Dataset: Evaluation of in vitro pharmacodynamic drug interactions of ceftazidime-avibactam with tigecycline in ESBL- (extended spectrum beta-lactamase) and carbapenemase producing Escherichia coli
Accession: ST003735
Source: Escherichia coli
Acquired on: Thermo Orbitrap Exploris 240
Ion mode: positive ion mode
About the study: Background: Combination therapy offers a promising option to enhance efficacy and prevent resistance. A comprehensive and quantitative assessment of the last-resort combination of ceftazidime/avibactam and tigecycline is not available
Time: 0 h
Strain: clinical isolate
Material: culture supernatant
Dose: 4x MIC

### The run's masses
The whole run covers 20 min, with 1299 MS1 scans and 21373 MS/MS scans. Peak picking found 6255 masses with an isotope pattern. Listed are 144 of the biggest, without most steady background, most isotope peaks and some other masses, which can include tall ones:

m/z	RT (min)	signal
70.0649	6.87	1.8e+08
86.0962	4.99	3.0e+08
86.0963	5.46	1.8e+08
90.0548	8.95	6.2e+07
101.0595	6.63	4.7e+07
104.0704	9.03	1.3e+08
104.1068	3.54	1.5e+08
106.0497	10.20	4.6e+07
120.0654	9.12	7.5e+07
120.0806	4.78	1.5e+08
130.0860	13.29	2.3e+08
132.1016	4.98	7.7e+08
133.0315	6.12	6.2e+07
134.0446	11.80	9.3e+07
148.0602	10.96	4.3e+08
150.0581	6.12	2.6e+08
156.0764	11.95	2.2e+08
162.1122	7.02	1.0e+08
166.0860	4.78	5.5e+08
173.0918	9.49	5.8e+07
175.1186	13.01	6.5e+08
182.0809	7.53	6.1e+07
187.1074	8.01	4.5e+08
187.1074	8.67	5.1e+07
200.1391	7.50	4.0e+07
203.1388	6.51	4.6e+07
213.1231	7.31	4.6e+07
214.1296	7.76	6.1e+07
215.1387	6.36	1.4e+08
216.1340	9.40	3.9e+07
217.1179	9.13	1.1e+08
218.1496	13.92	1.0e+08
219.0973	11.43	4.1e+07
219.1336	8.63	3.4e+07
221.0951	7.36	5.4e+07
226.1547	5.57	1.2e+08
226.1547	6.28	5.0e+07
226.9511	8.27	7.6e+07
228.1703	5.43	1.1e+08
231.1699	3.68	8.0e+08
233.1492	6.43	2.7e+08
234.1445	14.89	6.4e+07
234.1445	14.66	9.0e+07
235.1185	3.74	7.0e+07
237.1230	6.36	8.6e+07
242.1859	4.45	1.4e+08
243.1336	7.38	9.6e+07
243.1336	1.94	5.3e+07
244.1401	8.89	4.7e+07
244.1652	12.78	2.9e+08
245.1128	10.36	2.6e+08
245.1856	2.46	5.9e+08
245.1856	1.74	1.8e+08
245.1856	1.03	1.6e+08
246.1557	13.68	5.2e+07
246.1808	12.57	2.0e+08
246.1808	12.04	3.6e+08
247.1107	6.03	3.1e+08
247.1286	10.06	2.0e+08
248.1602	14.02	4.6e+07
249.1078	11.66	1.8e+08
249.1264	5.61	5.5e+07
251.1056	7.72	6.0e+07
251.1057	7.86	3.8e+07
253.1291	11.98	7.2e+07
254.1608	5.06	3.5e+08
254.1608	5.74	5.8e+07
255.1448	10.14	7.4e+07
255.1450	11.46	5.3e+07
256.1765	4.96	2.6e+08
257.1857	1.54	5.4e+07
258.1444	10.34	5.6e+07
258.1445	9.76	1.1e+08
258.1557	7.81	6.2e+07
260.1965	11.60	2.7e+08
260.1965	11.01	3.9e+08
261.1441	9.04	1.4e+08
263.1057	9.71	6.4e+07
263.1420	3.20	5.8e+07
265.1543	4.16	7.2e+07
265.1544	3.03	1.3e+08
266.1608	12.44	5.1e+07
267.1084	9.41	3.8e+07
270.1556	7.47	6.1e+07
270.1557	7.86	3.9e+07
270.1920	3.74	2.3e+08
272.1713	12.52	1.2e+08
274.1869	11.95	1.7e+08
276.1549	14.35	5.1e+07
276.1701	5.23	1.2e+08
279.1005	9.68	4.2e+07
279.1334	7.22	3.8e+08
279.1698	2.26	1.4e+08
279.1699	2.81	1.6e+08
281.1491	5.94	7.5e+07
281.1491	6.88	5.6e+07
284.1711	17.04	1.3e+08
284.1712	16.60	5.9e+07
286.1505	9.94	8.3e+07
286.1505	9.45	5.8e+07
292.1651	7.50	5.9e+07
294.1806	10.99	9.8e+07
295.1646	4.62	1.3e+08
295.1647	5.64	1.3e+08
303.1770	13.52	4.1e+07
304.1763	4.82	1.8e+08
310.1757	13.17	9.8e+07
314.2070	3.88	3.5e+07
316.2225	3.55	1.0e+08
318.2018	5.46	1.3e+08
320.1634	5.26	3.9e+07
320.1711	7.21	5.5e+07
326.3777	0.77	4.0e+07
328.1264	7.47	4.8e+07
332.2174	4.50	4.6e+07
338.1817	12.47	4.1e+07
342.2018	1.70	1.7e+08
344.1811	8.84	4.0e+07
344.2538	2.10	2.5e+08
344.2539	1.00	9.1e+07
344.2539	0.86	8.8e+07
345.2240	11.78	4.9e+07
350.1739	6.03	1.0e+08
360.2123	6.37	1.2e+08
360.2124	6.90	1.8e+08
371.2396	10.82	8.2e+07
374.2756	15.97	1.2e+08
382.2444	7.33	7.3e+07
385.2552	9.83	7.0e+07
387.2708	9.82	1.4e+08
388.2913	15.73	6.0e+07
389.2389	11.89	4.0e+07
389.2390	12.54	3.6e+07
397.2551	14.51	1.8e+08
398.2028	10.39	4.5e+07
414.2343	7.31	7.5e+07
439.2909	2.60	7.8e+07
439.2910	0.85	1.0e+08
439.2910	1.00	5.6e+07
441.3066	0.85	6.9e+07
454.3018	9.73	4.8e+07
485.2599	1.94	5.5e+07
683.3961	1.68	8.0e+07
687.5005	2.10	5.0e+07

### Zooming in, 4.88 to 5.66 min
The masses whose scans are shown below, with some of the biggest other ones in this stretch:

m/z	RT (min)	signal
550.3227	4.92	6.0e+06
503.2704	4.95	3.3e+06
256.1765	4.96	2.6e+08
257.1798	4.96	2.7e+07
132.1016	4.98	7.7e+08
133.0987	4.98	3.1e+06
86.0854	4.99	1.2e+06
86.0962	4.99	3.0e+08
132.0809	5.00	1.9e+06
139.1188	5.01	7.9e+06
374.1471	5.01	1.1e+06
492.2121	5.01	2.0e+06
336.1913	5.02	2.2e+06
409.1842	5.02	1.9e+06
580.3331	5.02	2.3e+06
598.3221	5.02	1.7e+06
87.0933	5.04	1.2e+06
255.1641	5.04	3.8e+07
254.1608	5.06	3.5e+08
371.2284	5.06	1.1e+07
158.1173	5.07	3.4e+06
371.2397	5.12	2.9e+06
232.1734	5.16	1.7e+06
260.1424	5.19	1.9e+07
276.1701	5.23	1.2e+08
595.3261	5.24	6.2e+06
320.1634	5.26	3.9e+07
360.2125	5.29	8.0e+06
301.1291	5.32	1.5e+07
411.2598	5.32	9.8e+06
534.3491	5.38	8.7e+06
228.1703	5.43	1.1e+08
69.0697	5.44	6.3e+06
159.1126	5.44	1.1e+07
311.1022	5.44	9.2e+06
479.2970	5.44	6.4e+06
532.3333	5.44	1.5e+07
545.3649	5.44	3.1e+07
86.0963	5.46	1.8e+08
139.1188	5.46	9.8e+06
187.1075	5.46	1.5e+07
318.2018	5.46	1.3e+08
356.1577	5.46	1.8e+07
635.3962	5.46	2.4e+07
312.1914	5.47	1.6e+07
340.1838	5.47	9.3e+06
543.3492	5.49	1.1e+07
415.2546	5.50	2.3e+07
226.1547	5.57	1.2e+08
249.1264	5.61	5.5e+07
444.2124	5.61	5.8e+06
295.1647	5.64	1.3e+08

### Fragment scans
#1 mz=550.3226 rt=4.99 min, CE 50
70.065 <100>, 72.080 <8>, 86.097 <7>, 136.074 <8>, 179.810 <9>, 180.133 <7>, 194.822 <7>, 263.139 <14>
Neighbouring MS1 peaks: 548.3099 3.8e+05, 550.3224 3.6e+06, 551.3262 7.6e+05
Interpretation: Fragments with one fitting formula: 86.097 C5H12N+, 72.080 C4H10N+, 70.065 C4H8N+. Often a marker: 70.065 (proline immonium); isomers are possible.

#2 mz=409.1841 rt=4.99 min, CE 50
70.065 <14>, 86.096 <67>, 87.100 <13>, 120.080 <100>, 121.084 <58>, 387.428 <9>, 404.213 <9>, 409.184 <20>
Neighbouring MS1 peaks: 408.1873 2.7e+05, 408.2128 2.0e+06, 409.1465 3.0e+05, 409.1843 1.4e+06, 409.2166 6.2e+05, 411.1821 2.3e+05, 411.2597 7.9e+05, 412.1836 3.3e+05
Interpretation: Likely formula C17H30N4O5 ([M+K]+, ion C17H30KN4O5+). Confidence 0.88. Likely class: Polypeptides. Another ion of the same compound would help confirm this.
Fragment ions: 409.184 C17H30KN4O5+ precursor; 120.080 C8H10N+; 86.096 C5H12N+; 70.065 C4H8N+

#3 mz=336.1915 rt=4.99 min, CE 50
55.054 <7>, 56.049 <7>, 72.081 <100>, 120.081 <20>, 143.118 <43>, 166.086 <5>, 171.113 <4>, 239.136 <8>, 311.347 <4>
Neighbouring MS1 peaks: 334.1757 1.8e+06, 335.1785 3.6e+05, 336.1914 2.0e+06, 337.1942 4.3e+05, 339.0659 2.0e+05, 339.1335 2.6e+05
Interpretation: Likely formula C17H25N3O4 ([M+H]+, ion C17H26N3O4+). Confidence 1.00. Likely class: Polypeptides.
Ranked candidates for C17H25N3O4 [M+H]+: Ala-Val-Phe, CC(N)C(=O)NC(C(=O)NC(Cc1ccccc1)C(=O)O)C(C)C (0.24); Val-Ala-Phe, CC(NC(=O)C(N)C(C)C)C(=O)NC(Cc1ccccc1)C(=O)O (0.22); not listed (0.54)
Fragment ions: 171.113 C8H15N2O2+; 166.086 C9H12NO2+; 143.118 C7H15N2O+; 120.081 C8H10N+; 72.081 C4H10N+; 56.049 C3H6N+; 55.054 C4H7+

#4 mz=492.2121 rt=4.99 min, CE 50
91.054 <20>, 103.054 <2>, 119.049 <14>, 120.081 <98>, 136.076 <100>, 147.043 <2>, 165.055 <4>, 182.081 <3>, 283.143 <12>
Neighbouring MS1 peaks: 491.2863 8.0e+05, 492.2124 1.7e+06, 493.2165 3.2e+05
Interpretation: Likely formula C27H29N3O6 ([M+H]+, ion C27H30N3O6+). Confidence 1.00. Likely class: Polypeptides.
Ranked candidates for C27H29N3O6 [M+H]+: Tyr-Phe-Tyr, NC(Cc1ccc(O)cc1)C(=O)NC(Cc1ccccc1)C(=O)NC(Cc1ccc(O)cc1)C(=O)O (0.26); Phe-Tyr-Tyr, NC(Cc1ccccc1)C(=O)NC(Cc1ccc(O)cc1)C(=O)NC(Cc1ccc(O)cc1)C(=O)O (0.19); not listed (0.55)
Fragment ions: 283.143 C17H19N2O2+; 136.076 C8H10NO+; 120.081 C8H10N+; 119.049 C8H7O+; 91.054 C7H7+

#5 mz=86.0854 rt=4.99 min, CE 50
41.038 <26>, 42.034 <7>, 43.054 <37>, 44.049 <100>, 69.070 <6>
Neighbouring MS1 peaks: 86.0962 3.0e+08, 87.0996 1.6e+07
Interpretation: Fragments with one fitting formula: 44.049 C2H6N+, 43.054 C3H7+, 42.034 C2H4N+, 41.038 C3H5+. The spectrum may be mixed.

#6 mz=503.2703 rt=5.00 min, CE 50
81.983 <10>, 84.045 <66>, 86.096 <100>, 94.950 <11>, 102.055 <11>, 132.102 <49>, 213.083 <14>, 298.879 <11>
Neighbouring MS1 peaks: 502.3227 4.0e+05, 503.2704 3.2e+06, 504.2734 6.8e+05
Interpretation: Ion formula probably C22H39N4O9+. Confidence 0.74.
Fragment ions: 213.083 C4H13N4O6+; 132.102 C6H14NO2+; 102.055 C4H8NO2+; 86.096 C5H12N+; 84.045 C4H6NO+

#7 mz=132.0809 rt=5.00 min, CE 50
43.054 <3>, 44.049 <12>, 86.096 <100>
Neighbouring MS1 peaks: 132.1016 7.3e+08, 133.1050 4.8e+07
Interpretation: Ion formula probably C9H10N+. May be an in-source fragment. Some main peaks are unassigned, so the spectrum may be mixed. The spectrum may be mixed.

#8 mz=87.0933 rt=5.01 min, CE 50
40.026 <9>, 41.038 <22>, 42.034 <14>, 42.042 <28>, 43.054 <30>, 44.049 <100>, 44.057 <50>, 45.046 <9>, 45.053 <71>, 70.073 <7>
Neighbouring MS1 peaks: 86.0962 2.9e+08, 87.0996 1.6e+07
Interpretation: Possibly a dimer of the ion at 44.049. Fragments with one fitting formula: 44.049 C2H6N+, 43.054 C3H7+, 42.034 C2H4N+, 41.038 C3H5+. The spectrum may be mixed.

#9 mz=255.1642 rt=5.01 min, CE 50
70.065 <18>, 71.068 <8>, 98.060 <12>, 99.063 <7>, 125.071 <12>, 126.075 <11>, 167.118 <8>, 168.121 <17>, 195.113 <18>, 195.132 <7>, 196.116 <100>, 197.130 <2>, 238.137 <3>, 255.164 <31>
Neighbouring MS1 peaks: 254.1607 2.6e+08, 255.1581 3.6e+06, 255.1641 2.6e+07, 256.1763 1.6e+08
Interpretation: Ion formula C11H20N5O2+; adduct and structure open. What was isolated is the M+1 isotope of that ion.

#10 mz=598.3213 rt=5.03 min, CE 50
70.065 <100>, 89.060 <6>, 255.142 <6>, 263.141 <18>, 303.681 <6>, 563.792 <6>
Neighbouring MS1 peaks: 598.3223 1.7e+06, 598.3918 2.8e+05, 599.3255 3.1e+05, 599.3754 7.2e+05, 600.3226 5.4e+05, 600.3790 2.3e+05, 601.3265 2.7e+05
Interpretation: Ion formula probably C29H45N5NaO7+. Another ion of the same compound would help confirm this. Confidence 0.62.
Fragment ions: 263.141 C17H20NaO+; 255.142 C9H20N4NaO3+; 70.065 C4H8N+

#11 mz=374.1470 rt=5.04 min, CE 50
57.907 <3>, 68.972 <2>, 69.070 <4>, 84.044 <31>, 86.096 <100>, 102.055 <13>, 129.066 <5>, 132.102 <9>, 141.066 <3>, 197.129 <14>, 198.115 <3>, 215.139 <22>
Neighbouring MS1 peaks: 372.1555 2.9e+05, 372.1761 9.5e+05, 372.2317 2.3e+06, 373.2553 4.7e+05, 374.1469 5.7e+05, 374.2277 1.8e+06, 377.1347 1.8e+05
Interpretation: Appears at about the same time as scan 3, and together they fit one molecule, C17H25N3O4, as [M+H]+ there and [M+K]+ here. Tentatively Val-Phe-Ala, CC(NC(=O)C(Cc1ccccc1)NC(=O)C(N)C(C)C)C(=O)O or a related isomer (C17H25N3O4, [M+K]+). Confidence 0.51. Likely class: Polypeptides. Another ion of the same compound would help confirm this. The spectrum may be mixed.
Fragment ions: 215.139 C10H19N2O3+; 197.129 C10H17N2O2+; 132.102 C6H14NO2+; 129.066 C5H9N2O2+; 102.055 C4H8NO2+; 86.096 C5H12N+; 84.044 C4H6NO+; 69.070 C5H9+

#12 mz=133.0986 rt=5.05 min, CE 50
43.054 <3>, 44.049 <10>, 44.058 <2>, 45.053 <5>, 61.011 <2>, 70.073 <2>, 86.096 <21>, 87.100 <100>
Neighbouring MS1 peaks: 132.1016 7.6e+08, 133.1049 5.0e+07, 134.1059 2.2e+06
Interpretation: Fragments with one fitting formula: 86.096 C5H12N+, 44.049 C2H6N+. Often a marker: 86.096 (leucine or isoleucine immonium); isomers are possible. The spectrum may be mixed.

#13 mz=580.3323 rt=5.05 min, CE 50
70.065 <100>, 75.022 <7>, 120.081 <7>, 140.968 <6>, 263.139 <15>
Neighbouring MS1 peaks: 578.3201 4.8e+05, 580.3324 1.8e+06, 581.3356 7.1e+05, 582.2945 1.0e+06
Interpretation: Fragments with one fitting formula: 120.081 C8H10N+, 70.065 C4H8N+. Often a marker: 70.065 (proline immonium); isomers are possible.

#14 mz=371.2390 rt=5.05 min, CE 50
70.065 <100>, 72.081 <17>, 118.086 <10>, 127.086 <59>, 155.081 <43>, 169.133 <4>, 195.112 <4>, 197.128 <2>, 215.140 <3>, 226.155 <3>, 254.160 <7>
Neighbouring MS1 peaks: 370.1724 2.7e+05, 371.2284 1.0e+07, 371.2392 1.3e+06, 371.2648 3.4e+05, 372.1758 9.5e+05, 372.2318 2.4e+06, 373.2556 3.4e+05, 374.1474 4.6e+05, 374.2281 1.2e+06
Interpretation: Fragments with one fitting formula: 155.081 C7H11N2O2+, 127.086 C6H11N2O+, 118.086 C5H12NO2+, 72.081 C4H10N+, 70.065 C4H8N+. Often a marker: 70.065 (proline immonium); isomers are possible. The spectrum may be mixed.

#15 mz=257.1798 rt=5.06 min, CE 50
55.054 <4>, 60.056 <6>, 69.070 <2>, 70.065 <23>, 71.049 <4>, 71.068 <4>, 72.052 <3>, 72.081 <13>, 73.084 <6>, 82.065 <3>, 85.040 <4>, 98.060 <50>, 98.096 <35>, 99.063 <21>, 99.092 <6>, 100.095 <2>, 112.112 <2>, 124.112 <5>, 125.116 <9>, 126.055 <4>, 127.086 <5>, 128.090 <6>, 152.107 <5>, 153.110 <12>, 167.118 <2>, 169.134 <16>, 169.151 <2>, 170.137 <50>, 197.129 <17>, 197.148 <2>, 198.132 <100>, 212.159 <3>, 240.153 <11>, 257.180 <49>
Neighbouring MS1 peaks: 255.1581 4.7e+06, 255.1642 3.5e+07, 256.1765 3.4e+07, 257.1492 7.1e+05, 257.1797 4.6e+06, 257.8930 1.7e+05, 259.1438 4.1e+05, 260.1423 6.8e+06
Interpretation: Ion formula C11H22N5O2+; adduct and structure open. What was isolated is the M+1 isotope of that ion.

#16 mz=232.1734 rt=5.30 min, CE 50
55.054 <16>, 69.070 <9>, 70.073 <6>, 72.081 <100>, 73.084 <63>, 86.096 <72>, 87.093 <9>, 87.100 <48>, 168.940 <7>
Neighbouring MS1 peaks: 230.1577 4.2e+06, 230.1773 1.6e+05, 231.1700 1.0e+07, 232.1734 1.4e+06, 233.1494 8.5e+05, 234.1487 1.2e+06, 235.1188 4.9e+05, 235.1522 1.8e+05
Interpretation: Tentatively ValylIsoleucine, CCC(C)C(NC(=O)C(N)C(C)C)C(=O)O or a related isomer (C11H22N2O3, [M+H]+). Confidence 0.51. Likely class: Carboxylic acids and derivatives. What was isolated is the M+1 isotope of that ion.

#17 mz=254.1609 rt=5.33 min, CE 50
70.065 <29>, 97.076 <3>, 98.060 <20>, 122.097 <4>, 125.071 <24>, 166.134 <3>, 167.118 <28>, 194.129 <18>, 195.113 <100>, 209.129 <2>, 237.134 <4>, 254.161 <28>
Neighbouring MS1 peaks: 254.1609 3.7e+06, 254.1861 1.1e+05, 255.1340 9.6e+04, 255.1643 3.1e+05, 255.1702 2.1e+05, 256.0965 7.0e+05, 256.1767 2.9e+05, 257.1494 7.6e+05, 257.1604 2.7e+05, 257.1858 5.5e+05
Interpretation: Tentatively Verpacamide A, NC(N)=NCCCC1NC(=O)C2CCCN2C1=O or a related isomer (C11H19N5O2, [M+H]+). Confidence 0.59. Likely class: Carboxylic acids and derivatives.
Fragment ions: 254.161 C11H20N5O2+ precursor; 237.134 C11H17N4O2+ loss of NH3; 195.113 C10H15N2O2+ loss of CH5N3; 194.129 C10H16N3O+ loss of CH4N2O; 167.118 C9H15N2O+ loss of C2H5N3O; 125.071 C6H9N2O+; 122.097 C8H12N+; 98.060 C5H8NO+; 70.065 C4H8N+

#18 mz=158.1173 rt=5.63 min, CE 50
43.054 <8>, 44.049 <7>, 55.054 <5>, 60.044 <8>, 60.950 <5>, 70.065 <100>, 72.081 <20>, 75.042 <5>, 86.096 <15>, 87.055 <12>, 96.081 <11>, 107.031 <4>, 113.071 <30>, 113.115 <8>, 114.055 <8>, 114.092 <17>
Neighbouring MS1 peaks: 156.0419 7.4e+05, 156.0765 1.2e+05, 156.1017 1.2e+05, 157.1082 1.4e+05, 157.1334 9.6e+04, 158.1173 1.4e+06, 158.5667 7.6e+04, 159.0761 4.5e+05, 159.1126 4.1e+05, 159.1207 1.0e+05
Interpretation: Likely formula C8H15NO2 ([M+H]+, ion C8H16NO2+). Confidence 0.76.
Fragment ions: 114.092 C6H12NO+ loss of C2H4O; 114.055 C5H8NO2+ loss of C3H8; 96.081 C6H10N+ loss of C2H6O2; 86.096 C5H12N+ loss of C3H4O2; 72.081 C4H10N+ loss of C4H6O2; 70.065 C4H8N+ loss of C4H8O2; 60.044 C2H6NO+ loss of C6H10O; 55.054 C4H7+; 44.049 C2H6N+; 43.054 C3H7+

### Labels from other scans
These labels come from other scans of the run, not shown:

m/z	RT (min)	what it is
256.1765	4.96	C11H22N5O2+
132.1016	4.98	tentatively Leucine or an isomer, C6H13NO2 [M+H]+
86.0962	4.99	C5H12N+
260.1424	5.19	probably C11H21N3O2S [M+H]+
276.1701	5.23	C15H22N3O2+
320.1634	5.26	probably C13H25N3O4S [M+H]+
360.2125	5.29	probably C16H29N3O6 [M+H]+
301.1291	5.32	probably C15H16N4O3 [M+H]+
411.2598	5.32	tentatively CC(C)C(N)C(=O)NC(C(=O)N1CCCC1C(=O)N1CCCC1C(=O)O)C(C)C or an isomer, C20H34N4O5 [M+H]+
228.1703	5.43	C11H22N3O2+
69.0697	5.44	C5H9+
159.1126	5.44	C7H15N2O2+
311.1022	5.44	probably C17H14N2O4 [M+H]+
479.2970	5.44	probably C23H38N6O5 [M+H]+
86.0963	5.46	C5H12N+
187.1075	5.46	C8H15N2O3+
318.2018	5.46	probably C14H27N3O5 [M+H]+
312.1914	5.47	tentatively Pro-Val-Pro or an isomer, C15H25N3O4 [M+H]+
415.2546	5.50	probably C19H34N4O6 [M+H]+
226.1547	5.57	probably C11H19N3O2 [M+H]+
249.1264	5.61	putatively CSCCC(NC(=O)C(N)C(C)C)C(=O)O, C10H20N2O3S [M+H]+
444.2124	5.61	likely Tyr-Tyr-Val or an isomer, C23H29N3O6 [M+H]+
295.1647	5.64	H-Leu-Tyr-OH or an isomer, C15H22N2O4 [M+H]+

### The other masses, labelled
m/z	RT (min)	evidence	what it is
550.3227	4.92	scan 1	no label
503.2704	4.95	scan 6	tentatively C22H39N4O9+
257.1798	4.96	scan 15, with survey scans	probably an isotope peak of 256.1765
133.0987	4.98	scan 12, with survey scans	probably an isotope peak of 132.1016
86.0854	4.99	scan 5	no label
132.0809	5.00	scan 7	tentatively C9H10N+ (the spectrum may be mixed)
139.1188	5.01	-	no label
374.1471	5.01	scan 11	tentatively Val-Phe-Ala or an isomer, C17H25N3O4 [M+K]+ (the spectrum may be mixed)
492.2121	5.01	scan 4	probably C27H29N3O6 [M+H]+
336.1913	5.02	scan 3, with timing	probably [M+H]+ of the molecule that gives 374.1471 (tentatively Val-Phe-Ala or an isomer)
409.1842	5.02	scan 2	probably C17H30N4O5 [M+K]+
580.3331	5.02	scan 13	no label
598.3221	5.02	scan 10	tentatively C29H45N5NaO7+
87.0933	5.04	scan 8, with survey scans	probably an isotope peak of 86.0962
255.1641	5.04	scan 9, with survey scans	probably an isotope peak of 254.1608
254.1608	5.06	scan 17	tentatively Verpacamide A or an isomer, C11H19N5O2 [M+H]+
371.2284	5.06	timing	probably [M+H]+ of the molecule that gives 409.1842 (C17H30N4O5)
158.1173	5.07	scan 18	probably C8H15NO2 [M+H]+
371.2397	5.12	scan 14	no label
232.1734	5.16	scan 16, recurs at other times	perhaps an isotope peak of C11H23N2O3+ (perhaps background, or a peak's tail)
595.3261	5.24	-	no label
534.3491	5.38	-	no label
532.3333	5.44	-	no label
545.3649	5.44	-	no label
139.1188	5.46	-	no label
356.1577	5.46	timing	probably [M+K]+ of the molecule that gives 318.2018 (C14H27N3O5)
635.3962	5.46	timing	probably [2M+H]+ of the molecule that gives 318.2018 (C14H27N3O5)
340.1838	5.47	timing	probably [M+Na]+ of the molecule that gives 318.2018 (C14H27N3O5)
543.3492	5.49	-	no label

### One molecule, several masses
- At 5.01 min, 2 masses probably come from one molecule, tentatively Val-Phe-Ala or an isomer (C17H25N3O4): 374.1471 [M+K]+ and 336.1913 [M+H]+.
- At 5.02 min, 2 masses probably come from one molecule, C17H30N4O5: 409.1842 [M+K]+ and 371.2284 [M+H]+.
- At 5.46 min, 4 masses probably come from one molecule, C14H27N3O5: 318.2018 [M+H]+, 340.1838 [M+Na]+, 356.1577 [M+K]+ and 635.3962 [2M+H]+.